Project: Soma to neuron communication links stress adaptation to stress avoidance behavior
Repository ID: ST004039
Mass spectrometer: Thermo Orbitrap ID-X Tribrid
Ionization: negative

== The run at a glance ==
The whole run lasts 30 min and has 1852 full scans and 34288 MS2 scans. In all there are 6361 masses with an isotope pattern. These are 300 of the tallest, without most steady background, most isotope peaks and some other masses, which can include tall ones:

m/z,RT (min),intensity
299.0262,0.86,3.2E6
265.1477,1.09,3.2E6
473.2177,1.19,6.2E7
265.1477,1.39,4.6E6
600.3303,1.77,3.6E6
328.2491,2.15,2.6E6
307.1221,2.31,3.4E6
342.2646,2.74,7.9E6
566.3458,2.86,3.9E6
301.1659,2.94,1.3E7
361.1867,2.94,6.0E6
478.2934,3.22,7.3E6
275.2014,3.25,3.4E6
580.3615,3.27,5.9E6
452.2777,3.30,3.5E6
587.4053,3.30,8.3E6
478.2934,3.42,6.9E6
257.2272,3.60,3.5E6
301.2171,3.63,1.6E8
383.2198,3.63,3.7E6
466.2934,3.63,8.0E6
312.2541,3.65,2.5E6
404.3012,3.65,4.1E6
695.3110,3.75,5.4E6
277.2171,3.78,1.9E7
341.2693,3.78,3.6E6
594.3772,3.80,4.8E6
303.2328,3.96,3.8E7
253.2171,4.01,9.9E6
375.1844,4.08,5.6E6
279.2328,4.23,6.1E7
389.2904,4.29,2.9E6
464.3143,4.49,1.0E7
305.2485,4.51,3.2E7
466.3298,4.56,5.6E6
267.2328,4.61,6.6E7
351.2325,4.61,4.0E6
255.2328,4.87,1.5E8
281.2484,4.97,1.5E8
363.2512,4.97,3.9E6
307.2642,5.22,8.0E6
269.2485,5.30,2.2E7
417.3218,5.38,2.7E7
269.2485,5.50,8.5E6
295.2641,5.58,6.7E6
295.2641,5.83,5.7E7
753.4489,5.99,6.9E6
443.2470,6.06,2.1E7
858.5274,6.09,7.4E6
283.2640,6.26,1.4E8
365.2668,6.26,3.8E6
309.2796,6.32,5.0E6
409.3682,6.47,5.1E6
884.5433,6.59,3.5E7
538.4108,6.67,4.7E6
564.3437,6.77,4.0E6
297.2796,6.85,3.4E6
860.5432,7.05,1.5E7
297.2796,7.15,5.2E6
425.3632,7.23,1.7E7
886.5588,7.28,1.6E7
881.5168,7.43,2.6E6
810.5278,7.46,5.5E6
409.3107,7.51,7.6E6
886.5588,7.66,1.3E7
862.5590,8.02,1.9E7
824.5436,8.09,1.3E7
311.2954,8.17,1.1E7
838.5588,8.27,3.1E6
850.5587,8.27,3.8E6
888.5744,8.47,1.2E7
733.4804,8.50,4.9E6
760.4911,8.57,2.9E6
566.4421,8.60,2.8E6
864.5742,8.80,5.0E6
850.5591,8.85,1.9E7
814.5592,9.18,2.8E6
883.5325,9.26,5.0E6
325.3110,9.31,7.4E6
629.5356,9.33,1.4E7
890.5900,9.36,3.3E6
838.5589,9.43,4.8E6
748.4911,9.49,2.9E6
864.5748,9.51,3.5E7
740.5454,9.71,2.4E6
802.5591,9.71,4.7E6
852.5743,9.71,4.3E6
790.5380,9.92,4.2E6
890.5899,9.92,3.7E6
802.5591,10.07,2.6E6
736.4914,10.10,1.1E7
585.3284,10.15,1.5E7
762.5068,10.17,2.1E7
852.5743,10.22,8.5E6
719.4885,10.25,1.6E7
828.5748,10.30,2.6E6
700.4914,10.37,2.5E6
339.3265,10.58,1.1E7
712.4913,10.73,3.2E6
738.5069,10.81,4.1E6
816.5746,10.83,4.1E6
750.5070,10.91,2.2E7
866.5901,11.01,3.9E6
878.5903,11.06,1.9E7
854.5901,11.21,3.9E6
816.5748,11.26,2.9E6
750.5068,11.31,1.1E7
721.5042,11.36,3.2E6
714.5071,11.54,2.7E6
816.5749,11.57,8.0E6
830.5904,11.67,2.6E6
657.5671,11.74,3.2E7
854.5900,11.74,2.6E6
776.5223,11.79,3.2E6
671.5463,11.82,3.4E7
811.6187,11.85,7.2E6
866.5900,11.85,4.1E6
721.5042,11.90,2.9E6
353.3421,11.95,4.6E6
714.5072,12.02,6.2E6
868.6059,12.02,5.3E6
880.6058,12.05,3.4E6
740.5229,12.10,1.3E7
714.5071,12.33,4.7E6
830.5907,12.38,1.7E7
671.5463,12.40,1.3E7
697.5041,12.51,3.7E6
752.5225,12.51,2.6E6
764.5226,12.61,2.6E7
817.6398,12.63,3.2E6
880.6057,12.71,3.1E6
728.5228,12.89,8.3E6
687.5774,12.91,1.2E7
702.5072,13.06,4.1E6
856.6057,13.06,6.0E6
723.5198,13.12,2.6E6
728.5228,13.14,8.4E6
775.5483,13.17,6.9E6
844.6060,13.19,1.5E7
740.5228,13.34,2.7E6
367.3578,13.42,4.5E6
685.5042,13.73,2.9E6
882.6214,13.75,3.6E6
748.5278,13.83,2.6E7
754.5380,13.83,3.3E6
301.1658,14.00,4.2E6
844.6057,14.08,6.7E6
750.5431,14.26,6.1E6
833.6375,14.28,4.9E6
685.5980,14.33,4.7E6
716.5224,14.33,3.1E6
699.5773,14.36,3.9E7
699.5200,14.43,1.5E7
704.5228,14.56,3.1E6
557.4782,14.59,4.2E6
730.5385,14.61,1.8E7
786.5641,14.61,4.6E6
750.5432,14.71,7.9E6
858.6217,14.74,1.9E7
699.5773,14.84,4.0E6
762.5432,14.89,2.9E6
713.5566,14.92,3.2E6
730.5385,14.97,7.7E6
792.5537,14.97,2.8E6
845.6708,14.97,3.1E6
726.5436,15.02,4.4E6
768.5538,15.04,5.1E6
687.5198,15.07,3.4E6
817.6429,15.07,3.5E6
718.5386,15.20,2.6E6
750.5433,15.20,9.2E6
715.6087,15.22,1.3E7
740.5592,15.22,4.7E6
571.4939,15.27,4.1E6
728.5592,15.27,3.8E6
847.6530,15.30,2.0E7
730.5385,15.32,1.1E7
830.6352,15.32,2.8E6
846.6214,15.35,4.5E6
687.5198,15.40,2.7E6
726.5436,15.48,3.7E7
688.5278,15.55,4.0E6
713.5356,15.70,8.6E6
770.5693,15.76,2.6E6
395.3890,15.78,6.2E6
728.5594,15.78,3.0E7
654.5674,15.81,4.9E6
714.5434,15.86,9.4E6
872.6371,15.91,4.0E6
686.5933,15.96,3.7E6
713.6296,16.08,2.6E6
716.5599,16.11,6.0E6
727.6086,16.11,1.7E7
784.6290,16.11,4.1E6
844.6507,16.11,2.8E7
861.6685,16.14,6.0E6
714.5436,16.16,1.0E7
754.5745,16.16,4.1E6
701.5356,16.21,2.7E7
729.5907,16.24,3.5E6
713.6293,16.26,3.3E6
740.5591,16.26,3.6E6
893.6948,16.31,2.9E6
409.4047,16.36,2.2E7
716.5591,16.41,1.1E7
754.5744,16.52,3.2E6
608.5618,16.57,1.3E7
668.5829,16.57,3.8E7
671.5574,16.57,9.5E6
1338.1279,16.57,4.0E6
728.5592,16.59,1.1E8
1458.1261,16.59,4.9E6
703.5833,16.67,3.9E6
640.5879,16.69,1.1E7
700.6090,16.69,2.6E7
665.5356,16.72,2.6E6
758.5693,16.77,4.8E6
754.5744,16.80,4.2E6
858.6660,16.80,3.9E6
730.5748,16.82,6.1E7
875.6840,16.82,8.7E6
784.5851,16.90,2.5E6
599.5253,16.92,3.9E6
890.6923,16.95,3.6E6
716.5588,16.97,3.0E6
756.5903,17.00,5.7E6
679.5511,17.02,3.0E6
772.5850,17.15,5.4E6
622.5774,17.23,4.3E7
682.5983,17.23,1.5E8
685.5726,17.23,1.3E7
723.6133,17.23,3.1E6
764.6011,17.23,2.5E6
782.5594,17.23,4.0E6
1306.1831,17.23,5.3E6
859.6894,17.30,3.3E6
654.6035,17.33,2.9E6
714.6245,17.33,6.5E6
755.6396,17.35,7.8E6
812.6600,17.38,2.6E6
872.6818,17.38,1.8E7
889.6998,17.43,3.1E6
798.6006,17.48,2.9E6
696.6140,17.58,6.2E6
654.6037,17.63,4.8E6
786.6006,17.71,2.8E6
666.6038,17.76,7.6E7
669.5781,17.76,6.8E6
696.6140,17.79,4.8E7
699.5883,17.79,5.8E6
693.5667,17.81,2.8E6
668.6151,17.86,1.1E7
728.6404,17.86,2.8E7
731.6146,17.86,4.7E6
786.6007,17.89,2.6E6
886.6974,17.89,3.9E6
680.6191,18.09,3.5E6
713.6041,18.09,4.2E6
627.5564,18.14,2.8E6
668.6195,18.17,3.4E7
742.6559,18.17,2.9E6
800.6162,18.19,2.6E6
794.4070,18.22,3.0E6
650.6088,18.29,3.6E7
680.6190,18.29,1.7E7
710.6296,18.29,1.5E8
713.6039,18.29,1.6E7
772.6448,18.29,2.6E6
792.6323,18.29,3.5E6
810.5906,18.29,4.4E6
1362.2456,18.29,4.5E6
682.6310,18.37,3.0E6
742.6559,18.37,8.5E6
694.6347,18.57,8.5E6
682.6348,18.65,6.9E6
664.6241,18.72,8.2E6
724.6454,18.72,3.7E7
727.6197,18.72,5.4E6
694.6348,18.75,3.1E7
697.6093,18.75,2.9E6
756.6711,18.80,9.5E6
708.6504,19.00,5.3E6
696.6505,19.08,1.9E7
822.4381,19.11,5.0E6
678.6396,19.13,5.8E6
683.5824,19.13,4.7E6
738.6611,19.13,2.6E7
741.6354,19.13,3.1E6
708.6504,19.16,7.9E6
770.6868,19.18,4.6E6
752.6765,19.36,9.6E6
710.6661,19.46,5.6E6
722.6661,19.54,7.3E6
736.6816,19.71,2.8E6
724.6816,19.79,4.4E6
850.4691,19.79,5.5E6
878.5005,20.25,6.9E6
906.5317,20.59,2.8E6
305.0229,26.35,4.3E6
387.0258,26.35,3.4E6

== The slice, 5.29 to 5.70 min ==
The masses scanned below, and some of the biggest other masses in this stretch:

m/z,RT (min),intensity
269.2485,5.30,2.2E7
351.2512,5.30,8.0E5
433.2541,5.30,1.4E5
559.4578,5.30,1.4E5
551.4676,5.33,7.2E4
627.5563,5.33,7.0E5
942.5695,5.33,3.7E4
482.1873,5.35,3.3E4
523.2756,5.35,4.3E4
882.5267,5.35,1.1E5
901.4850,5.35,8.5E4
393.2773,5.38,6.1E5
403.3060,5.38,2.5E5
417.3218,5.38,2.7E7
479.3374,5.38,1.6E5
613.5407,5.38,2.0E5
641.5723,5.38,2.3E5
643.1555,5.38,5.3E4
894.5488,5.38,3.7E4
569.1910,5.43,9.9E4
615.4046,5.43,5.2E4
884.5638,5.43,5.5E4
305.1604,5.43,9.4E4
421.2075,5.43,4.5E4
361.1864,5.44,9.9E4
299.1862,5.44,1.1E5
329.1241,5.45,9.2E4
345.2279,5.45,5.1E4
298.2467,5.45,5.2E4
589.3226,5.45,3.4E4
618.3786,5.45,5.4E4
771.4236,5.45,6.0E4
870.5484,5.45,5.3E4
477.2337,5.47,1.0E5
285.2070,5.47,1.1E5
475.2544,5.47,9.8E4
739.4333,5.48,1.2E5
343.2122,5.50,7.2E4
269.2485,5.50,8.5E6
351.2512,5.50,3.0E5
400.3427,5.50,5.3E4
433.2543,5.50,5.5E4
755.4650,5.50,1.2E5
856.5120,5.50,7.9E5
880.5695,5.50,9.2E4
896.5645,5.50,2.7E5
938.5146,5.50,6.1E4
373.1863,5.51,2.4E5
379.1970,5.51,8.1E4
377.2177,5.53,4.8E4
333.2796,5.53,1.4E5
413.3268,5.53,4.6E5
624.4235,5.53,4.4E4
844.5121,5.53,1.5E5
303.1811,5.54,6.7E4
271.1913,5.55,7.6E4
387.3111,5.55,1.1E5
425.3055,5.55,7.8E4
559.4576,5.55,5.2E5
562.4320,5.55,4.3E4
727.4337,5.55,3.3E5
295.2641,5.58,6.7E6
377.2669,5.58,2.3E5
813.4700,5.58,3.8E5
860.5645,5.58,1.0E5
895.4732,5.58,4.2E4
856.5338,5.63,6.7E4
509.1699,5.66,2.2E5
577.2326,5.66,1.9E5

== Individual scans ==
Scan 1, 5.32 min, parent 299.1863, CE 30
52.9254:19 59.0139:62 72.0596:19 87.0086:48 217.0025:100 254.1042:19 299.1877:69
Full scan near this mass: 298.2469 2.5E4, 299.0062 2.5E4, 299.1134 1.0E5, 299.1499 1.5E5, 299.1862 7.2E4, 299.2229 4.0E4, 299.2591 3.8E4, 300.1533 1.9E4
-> Composition C16H27O5-; not identified further. This ion alone may not settle the call. The spectrum may be mixed.

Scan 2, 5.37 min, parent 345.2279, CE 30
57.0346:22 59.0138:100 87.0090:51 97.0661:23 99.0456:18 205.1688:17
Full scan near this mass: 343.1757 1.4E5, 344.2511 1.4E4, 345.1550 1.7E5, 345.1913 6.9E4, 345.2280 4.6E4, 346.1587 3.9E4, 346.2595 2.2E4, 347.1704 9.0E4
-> Best ion formula, uncertain: C18H33O6-. Estimated probability 0.85. The spectrum may be mixed.
Fragment ions:
  57.0346 C3H5O-
  59.0138 C2H3O2-
  87.0090 C3H3O3-
  97.0661 C6H9O-
  99.0456 C5H7O2-

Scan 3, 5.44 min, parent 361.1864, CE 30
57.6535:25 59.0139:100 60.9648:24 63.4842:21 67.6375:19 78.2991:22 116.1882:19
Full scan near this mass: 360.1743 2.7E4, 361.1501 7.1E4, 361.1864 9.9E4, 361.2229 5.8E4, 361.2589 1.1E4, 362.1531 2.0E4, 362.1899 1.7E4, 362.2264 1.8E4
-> Composition C17H29O8-; not identified further. A better scan would help confirm this. Some main peaks are unassigned, so the spectrum may be mixed. The spectrum may be mixed.

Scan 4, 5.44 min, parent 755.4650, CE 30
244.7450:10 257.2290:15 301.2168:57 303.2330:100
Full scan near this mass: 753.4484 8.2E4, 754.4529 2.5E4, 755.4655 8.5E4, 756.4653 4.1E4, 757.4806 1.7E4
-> C44H68O8P-; most likely C44H69O8P as [M-H]-. No structure assigned. Estimated probability 0.99. Class: Glycerophospholipids.
Fragment ions:
  301.2168 C20H29O2-
  303.2330 C20H31O2-
Structure candidates for C44H69O8P [M-H]-, most likely first:
  CCC=CCC=CCC=CCC=CCC=CCCCC(=O)OC(COC(=O)CCCC=CCC=CCC=CCC=CCCCCC)COP(=O)(O)OC (in silico) 15%
  something else 85%

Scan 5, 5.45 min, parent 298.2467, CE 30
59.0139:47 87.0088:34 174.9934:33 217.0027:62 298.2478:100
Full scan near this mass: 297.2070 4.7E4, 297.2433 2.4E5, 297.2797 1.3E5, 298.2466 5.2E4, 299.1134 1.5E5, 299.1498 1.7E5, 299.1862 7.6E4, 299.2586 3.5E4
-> Best ion formula, uncertain: C18H33O3-. The selected precursor is its M+1 isotope peak. The spectrum may be mixed.

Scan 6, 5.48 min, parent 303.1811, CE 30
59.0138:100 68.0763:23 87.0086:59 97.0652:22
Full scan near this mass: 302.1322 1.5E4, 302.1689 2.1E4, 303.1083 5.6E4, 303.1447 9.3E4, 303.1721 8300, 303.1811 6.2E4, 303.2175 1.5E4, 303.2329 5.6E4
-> Best ion formula, uncertain: C15H27O6-. Estimated probability 0.71. The spectrum may be mixed.
Fragment ions:
  59.0138 C2H3O2-
  87.0086 C3H3O3-
  97.0652 C6H9O-

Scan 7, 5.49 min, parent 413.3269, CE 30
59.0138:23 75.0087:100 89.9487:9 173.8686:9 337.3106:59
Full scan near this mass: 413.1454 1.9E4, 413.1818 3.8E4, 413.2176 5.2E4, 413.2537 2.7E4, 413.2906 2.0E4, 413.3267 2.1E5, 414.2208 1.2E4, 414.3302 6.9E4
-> Best ion formula, uncertain: C24H45O5-. Estimated probability 0.63.
Fragment ions:
  59.0138 C2H3O2-
  75.0087 C2H3O3-
  337.3106 C22H41O2- (loss of C2H4O3)

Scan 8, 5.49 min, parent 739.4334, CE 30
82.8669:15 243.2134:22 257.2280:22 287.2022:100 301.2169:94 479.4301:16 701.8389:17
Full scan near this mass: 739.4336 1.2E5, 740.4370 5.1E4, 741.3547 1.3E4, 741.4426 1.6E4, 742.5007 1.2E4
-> Likely the lipid PA 40:10 (C43H65O8P, [M-H]-). Estimated probability 0.75.
Fragment ions:
  257.2280 C19H29-
  287.2022 C19H27O2-
  301.2169 C20H29O2-

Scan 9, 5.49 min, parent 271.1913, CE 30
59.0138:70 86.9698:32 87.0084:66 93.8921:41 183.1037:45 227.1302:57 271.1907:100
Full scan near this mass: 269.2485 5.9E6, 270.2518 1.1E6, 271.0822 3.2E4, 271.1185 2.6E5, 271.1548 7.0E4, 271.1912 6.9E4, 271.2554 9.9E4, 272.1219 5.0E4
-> Composition C15H27O4-; not identified further. A better scan would help confirm this. The spectrum may be mixed.

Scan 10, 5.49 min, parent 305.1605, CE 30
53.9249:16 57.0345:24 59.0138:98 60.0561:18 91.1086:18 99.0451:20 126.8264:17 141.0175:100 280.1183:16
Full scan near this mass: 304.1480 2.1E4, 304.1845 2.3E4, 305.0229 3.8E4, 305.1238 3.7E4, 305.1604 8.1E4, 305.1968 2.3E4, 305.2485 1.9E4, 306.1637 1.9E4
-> Best ion formula, uncertain: C14H25O7-. This ion alone may not settle the call. The spectrum may be mixed.

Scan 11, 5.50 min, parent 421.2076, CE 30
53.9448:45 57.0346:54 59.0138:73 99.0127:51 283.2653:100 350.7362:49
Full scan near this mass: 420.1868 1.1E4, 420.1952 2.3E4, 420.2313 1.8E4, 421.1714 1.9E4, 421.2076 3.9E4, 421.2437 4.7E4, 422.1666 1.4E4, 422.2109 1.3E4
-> Best ion formula, uncertain: C19H33O10-. A better scan would help confirm this. Some main peaks are unassigned, so the spectrum may be mixed. The spectrum may be mixed.

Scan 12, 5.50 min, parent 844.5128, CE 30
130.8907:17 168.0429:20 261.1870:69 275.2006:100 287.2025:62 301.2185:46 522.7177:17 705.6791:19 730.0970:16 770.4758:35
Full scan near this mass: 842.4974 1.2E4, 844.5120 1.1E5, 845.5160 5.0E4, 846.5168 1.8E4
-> Level 3: PC 37:9 | C45H72NO8P | [M+CH3COO]-.
Fragment ions:
  168.0429 C4H11NO4P-
  275.2006 C18H27O2-
  287.2025 C19H27O2-
  770.4758 C44H69NO8P- (loss of C3H6O2)

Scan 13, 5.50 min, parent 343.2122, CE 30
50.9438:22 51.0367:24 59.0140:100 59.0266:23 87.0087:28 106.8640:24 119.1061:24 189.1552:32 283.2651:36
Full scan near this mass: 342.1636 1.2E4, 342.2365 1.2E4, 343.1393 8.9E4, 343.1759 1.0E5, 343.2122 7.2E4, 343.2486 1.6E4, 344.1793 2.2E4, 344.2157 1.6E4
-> Best ion formula, uncertain: C18H31O6-. A better scan would help confirm this. Some main peaks are unassigned, so the spectrum may be mixed. The spectrum may be mixed.

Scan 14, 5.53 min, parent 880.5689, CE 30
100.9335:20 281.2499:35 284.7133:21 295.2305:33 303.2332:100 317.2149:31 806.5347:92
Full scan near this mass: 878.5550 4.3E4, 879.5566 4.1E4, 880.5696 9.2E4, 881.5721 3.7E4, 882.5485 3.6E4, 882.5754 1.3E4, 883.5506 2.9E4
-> C48H83NO11P-; most likely C46H80NO9P as [M+CH3COO]-. No structure assigned. Estimated probability 0.92. Class: Glycerophospholipids.
Fragment ions:
  295.2305 C21H29N-•
  303.2332 C20H31O2-
  317.2149 C23H27N-•
  806.5347 C45H77NO9P- (loss of C3H6O2)

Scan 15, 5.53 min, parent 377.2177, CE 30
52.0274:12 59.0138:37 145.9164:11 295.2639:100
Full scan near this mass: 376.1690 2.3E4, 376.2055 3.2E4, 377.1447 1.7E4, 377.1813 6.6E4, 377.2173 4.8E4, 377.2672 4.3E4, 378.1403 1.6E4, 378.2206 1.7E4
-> Best ion formula, uncertain: C18H33O8-. A better scan would help confirm this. Some main peaks are unassigned, so the spectrum may be mixed. The spectrum may be mixed.

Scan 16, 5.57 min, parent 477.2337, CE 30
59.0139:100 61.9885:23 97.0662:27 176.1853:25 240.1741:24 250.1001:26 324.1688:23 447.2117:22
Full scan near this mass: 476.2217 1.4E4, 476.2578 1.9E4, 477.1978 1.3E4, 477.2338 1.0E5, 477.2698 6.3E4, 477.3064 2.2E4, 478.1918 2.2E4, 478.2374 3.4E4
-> Best ion formula, uncertain: C22H37O11-. A better scan would help confirm this. Estimated probability 0.88.
Fragment ions:
  59.0139 C2H3O2-
  97.0662 C6H9O-
  250.1001 C17H14O2-•

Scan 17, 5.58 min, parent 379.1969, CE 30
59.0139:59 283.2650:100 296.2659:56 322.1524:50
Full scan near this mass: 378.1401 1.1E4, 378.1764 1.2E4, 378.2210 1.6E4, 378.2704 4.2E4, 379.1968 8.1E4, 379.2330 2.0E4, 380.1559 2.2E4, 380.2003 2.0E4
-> Best ion formula, uncertain: C17H31O9-. This ion alone may not settle the call. Some main peaks are unassigned, so the spectrum may be mixed.

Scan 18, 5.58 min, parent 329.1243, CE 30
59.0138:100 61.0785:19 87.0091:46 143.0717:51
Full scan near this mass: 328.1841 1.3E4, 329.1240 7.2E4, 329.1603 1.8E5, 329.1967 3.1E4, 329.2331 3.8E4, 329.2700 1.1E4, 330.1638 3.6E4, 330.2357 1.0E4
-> Best ion formula, uncertain: C15H21O8-. A better scan would help confirm this. Estimated probability 0.86. The spectrum may be mixed.
Fragment ions:
  59.0138 C2H3O2-
  87.0091 C3H3O3-
  143.0717 C7H11O3-

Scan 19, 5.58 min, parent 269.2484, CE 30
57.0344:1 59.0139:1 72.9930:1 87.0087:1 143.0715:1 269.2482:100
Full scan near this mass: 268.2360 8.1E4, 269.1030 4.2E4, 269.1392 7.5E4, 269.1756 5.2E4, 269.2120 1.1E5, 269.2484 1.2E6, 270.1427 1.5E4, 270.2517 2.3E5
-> Best ion formula, uncertain: C17H33O2-. A better scan would help confirm this.

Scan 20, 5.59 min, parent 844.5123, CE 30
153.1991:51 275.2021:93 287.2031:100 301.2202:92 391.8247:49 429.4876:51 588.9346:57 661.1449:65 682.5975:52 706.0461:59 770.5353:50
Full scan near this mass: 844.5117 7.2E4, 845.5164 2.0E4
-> Best ion formula, uncertain: C47H75NO10P-. Some main peaks are unassigned, so the spectrum may be mixed.

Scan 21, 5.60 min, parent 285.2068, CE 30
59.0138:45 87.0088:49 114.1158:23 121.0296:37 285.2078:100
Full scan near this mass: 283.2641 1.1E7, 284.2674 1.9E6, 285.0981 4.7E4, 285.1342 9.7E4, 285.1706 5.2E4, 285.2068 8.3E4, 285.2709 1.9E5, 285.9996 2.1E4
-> Composition C16H29O4-; not identified further. Estimated probability 0.93.
Fragment ions:
  59.0138 C2H3O2-
  87.0088 C3H3O3-
  121.0296 C7H5O2-
  285.2078 C16H29O4- (precursor)

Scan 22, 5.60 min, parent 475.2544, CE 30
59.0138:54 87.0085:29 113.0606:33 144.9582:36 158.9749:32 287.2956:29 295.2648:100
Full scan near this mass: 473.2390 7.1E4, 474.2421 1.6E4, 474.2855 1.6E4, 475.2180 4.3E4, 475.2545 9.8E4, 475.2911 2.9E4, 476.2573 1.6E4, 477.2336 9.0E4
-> Composition C23H39O10-; not identified further. A better scan would help confirm this. Estimated probability 0.92.
Fragment ions:
  59.0138 C2H3O2-
  87.0085 C3H3O3-
  113.0606 C6H9O2-
  295.2648 C19H35O2-

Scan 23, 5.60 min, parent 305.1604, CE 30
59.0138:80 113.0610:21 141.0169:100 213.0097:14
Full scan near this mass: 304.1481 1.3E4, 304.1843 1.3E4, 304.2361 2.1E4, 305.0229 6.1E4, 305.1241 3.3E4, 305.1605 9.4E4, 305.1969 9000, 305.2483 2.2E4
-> Best ion formula, uncertain: C14H25O7-. This ion alone may not settle the call. The spectrum may be mixed.

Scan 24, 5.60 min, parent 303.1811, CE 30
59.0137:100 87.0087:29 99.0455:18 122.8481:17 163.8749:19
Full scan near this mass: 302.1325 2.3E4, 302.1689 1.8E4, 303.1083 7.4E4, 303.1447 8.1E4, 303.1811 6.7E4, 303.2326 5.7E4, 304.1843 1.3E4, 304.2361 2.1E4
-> Best ion formula, uncertain: C15H27O6-. Estimated probability 0.89. The spectrum may be mixed.
Fragment ions:
  59.0137 C2H3O2-
  87.0087 C3H3O3-
  99.0455 C5H7O2-

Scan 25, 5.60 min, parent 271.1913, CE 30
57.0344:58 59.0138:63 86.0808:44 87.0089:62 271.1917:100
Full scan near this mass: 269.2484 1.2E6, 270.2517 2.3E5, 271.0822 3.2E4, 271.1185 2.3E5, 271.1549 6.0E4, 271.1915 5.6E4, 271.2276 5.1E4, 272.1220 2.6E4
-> Composition C15H27O4-; not identified further. Estimated probability 0.92.
Fragment ions:
  57.0344 C3H5O-
  59.0138 C2H3O2-
  87.0089 C3H3O3-
  271.1917 C15H27O4- (precursor)

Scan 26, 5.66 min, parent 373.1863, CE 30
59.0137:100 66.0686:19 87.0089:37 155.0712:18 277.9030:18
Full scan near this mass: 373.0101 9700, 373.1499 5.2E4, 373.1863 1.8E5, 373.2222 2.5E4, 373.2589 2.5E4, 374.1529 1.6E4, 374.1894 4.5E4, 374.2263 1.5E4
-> Composition C18H29O8-; not identified further. Estimated probability 0.91.
Fragment ions:
  59.0137 C2H3O2-
  87.0089 C3H3O3-
  155.0712 C8H11O3-

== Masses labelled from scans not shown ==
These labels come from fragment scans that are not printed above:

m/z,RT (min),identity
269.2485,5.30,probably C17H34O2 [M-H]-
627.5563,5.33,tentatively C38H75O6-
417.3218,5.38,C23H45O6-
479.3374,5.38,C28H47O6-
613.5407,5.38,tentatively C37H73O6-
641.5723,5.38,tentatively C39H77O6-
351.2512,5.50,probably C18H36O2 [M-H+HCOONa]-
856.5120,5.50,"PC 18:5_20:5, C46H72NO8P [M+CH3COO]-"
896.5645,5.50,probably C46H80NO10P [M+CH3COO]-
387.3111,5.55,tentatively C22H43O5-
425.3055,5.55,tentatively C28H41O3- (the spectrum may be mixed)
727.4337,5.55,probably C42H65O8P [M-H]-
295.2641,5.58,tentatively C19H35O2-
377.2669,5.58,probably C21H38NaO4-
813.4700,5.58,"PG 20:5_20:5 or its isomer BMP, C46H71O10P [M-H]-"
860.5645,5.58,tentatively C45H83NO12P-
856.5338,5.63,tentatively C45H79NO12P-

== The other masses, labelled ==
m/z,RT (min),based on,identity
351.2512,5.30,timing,probably [M-H+CH3COONa]- of the molecule that gives 269.2485 (C17H34O2)
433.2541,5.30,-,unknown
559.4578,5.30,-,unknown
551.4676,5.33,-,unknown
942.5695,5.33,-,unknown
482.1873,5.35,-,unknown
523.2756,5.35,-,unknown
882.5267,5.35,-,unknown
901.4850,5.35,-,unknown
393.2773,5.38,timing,probably [M+Cl]- of the molecule that gives 417.3218 (C21H42O4)
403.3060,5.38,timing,probably [M+HCOO]- of the molecule that gives 417.3218 (C21H42O4)
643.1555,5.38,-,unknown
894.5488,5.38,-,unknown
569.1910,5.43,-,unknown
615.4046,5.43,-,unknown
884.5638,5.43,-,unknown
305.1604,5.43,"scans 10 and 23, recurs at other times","tentatively C14H25O7- (the spectrum may be mixed) (perhaps background, or a peak's tail)"
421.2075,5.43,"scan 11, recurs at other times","tentatively C19H33O10- (the spectrum may be mixed) (perhaps background, or a peak's tail)"
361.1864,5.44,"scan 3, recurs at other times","probably C17H29O8- (the spectrum may be mixed) (perhaps background, or a peak's tail)"
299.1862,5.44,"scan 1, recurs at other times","probably C16H27O5- (the spectrum may be mixed) (perhaps background, or a peak's tail)"
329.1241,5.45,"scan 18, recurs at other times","tentatively C15H21O8- (the spectrum may be mixed) (perhaps background, or a peak's tail)"
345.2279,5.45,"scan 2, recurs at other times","tentatively C18H33O6- (the spectrum may be mixed) (perhaps background, or a peak's tail)"
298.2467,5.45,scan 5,perhaps an isotope peak of C18H33O3-
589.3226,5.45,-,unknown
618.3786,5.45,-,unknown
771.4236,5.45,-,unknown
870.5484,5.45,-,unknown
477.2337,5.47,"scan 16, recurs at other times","tentatively C22H37O11- (perhaps background, or a peak's tail)"
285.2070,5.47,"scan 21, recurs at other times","C16H29O4- (perhaps background, or a peak's tail)"
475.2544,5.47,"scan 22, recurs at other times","probably C23H39O10- (perhaps background, or a peak's tail)"
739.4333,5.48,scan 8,"likely PA 40:10, C43H65O8P [M-H]-"
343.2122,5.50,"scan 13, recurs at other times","tentatively C18H31O6- (the spectrum may be mixed) (perhaps background, or a peak's tail)"
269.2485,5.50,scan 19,tentatively C17H33O2-
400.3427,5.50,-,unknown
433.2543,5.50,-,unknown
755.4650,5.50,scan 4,probably C44H69O8P [M-H]-
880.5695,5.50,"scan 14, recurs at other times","probably C46H80NO9P [M+CH3COO]- (perhaps background, or a peak's tail)"
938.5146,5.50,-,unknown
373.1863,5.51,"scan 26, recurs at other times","C18H29O8- (perhaps background, or a peak's tail)"
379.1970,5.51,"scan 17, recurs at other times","tentatively C17H31O9- (the spectrum may be mixed) (perhaps background, or a peak's tail)"
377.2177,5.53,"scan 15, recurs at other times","tentatively C18H33O8- (the spectrum may be mixed) (perhaps background, or a peak's tail)"
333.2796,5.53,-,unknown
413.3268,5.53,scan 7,tentatively C24H45O5-
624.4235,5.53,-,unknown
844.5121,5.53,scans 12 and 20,"PC 37:9, C45H72NO8P [M+CH3COO]-"
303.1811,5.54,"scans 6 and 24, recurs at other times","tentatively C15H27O6- (the spectrum may be mixed) (perhaps background, or a peak's tail)"
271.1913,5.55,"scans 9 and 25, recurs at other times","probably C15H27O4- (the spectrum may be mixed) (perhaps background, or a peak's tail)"
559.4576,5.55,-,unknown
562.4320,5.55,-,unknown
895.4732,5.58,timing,probably [M-H+CH3COONa]- of the molecule that gives 813.4700 (PG 20:5_20:5 or its isomer BMP)
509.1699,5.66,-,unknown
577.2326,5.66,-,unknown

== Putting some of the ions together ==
- At 5.30 min, 2 masses probably come from one molecule, C17H34O2: 269.2485 [M-H]- and 351.2512 [M-H+CH3COONa]-.
- At 5.38 min, 3 masses probably come from one molecule, C21H42O4: 417.3218 [M+CH3COO]-, 403.3060 [M+HCOO]- and 393.2773 [M+Cl]-.
- At 5.58 min, 2 masses probably come from one molecule, PG 20:5_20:5 or its isomer BMP (C46H71O10P): 813.4700 [M-H]- and 895.4732 [M-H+CH3COONa]-.